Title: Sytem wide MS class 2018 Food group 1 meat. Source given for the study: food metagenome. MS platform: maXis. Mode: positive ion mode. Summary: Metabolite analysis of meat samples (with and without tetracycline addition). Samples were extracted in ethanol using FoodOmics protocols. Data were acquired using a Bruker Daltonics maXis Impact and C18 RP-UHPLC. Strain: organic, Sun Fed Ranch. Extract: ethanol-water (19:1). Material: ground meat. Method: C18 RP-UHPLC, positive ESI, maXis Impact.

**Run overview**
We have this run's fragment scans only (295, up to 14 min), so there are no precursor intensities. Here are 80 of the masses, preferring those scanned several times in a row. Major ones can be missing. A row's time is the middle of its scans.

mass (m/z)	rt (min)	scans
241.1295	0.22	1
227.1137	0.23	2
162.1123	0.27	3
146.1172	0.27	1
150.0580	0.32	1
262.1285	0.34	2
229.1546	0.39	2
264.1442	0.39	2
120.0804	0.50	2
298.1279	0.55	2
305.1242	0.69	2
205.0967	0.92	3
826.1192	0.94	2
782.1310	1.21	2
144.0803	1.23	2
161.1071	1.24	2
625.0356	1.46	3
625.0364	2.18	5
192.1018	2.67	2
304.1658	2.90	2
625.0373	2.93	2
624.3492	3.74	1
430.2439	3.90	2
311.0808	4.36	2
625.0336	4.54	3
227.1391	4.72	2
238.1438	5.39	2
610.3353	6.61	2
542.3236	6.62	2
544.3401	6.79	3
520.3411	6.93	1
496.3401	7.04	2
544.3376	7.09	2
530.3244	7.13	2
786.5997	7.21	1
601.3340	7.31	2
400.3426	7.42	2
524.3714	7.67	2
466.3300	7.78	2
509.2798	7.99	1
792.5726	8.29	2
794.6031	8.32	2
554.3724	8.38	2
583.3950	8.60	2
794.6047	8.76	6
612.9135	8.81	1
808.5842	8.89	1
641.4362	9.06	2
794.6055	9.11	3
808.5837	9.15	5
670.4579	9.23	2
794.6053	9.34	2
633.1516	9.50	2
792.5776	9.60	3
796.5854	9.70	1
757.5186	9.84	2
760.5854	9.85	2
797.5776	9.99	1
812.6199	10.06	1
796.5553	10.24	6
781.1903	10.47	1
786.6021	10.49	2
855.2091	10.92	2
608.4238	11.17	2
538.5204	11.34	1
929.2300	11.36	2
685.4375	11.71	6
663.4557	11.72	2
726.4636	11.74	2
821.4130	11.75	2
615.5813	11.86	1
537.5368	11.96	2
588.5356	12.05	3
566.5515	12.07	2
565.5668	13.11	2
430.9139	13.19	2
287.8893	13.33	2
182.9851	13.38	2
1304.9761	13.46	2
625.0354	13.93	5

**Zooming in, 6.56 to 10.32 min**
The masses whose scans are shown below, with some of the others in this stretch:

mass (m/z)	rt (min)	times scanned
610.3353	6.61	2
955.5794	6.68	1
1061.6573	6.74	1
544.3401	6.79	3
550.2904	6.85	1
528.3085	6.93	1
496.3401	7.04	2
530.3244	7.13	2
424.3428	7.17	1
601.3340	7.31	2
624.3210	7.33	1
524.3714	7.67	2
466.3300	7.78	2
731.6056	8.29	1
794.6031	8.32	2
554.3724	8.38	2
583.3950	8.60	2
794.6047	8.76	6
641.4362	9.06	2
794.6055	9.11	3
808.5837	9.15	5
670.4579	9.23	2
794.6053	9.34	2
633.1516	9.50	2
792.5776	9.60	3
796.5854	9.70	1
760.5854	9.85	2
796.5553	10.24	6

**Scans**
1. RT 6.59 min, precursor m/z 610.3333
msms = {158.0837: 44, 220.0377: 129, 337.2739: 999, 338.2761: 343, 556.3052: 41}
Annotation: Tentative formulas, best first: C26H54NNaO11P+, score 0.14.

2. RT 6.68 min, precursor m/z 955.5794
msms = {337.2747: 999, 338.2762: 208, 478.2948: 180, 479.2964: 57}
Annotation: Ion formula probably C46H89N2O14P2+. Likely class: Glycerophospholipids.

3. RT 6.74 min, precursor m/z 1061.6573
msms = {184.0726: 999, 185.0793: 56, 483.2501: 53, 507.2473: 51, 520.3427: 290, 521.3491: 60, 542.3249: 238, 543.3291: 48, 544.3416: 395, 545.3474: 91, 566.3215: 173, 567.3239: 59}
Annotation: Ion formula probably C52H100N2NaO14P2+. Some main peaks are unassigned, so the spectrum may be mixed.

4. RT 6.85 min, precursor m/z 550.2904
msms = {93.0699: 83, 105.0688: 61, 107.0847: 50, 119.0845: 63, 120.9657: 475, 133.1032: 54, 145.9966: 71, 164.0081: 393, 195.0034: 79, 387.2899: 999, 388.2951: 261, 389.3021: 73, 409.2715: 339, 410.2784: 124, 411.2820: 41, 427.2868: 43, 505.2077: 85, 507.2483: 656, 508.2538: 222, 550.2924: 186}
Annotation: Probably LPE 22:5, C27H46NO7P, as [M+Na]+.
Assigned peaks: m/z 93.0699 C7H9+ | m/z 105.0688 C8H9+ | m/z 107.0847 C8H11+ | m/z 119.0845 C9H11+ | m/z 145.9966 C2H6NNaO3P+ | m/z 164.0081 C2H8NNaO4P+ | m/z 195.0034 C3H9NaO6P+ | m/z 387.2899 C25H39O3+ | m/z 507.2483 C25H41NaO7P+ | m/z 550.2924 C27H46NNaO7P+ (precursor)

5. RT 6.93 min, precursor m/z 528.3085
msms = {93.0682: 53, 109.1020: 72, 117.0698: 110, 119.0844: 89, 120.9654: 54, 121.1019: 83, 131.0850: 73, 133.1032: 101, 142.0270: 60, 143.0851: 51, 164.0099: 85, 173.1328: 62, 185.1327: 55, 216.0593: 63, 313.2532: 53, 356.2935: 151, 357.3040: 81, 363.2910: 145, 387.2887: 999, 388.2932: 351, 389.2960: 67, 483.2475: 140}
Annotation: Elutes with scan 4, and the two masses fit one molecule, C27H46NO7P, as [M+Na]+ there and [M+H]+ here. Fragments are those of a lysophosphatidylethanolamine. Mass fits LPE 22:5, C27H46NO7P, as [M+H]+.
Assigned peaks: m/z 109.1020 C8H13+ | m/z 117.0698 C9H9+ | m/z 119.0844 C9H11+ | m/z 121.1019 C9H13+ | m/z 131.0850 C10H11+ | m/z 142.0270 C2H9NO4P+ | m/z 143.0851 C11H11+ | m/z 164.0099 C4H7NO4P+ | m/z 173.1328 C13H17+ | m/z 185.1327 C14H17+ | m/z 313.2532 C22H33O+ | m/z 356.2935 C24H38NO+ | m/z 387.2887 C25H39O3+ | m/z 483.2475 C25H40O7P+

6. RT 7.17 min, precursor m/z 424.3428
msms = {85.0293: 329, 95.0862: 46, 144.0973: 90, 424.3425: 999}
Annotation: Composition C25H46NO4+; not identified further. Likely class: Fatty Acyls.
Assigned peaks: m/z 85.0293 C4H5O2+ | m/z 95.0862 C7H11+ | m/z 424.3425 C25H46NO4+ (precursor)

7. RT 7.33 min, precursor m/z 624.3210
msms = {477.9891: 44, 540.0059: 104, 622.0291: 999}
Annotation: Ion formula probably C28H50NO14+. This spectrum alone may not be enough to confirm it. Some main peaks are unassigned, so the spectrum may be mixed.

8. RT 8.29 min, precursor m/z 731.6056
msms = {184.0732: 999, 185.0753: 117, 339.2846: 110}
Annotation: Composition C41H84N2O6P+; not identified further. Likely class: Sphingolipids.
Assigned peaks: m/z 184.0732 C5H15NO4P+

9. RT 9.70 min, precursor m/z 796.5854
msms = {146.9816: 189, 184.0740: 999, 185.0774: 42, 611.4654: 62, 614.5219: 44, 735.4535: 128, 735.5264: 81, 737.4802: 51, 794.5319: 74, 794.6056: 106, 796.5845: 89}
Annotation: Likely formula C45H82NO8P ([M+H]+, ion C45H83NO8P+). Likely class: Glycerophospholipids.
Assigned peaks: m/z 611.4654 C32H68O8P+ | m/z 614.5219 C36H73NO4P+ | m/z 735.5264 C43H76O7P+ | m/z 796.5845 C45H83NO8P+ (precursor)

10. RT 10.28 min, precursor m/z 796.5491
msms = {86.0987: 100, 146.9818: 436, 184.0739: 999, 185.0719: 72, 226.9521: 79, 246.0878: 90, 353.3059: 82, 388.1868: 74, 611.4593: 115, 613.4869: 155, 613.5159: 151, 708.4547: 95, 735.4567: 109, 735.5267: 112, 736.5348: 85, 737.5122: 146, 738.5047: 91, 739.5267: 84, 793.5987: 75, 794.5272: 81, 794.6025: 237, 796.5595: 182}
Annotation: Likely formula C44H78NO9P ([M+H]+, ion C44H79NO9P+). Likely class: Glycerophospholipids.
Assigned peaks: m/z 184.0739 C5H15NO4P+ | m/z 246.0878 C10H17NO4P+ | m/z 353.3059 C22H41O3+ | m/z 388.1868 C18H31NO6P+ | m/z 611.4593 C32H68O8P+ | m/z 613.5159 C40H69O4+ | m/z 708.4547 C39H67NO8P+ | m/z 737.5122 C42H74O8P+ | m/z 738.5047 C41H73NO8P+ | m/z 739.5267 C42H76O8P+

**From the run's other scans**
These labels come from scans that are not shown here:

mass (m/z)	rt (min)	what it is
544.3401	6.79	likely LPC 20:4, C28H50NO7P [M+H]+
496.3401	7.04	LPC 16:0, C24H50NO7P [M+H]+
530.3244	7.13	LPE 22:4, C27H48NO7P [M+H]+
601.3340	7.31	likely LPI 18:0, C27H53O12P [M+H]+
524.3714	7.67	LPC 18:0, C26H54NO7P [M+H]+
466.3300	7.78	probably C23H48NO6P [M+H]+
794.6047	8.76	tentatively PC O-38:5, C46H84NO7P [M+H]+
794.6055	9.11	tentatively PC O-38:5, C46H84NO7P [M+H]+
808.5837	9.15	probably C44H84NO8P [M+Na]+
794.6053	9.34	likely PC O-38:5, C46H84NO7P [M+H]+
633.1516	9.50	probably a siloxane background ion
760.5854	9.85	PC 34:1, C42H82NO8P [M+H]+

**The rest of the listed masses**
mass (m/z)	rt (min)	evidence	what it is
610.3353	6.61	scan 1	no label
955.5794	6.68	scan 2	tentatively C46H89N2O14P2+
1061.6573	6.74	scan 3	tentatively C52H100N2NaO14P2+ (the spectrum may be mixed)
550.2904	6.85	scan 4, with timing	probably [M+Na]+ of the molecule that gives 528.3085 (LPE 22:5)
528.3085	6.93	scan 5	LPE 22:5, C27H46NO7P [M+H]+
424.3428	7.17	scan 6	C25H46NO4+
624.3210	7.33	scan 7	tentatively C28H50NO14+ (the spectrum may be mixed)
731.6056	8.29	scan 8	C41H84N2O6P+
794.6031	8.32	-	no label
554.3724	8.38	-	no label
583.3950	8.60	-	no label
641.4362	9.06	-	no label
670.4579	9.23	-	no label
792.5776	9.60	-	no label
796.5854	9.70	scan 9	probably C45H82NO8P [M+H]+
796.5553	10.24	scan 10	probably C44H78NO9P [M+H]+

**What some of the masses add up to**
- At 6.93 min, 2 masses probably come from one molecule, LPE 22:5 (C27H46NO7P): 528.3085 [M+H]+ and 550.2904 [M+Na]+.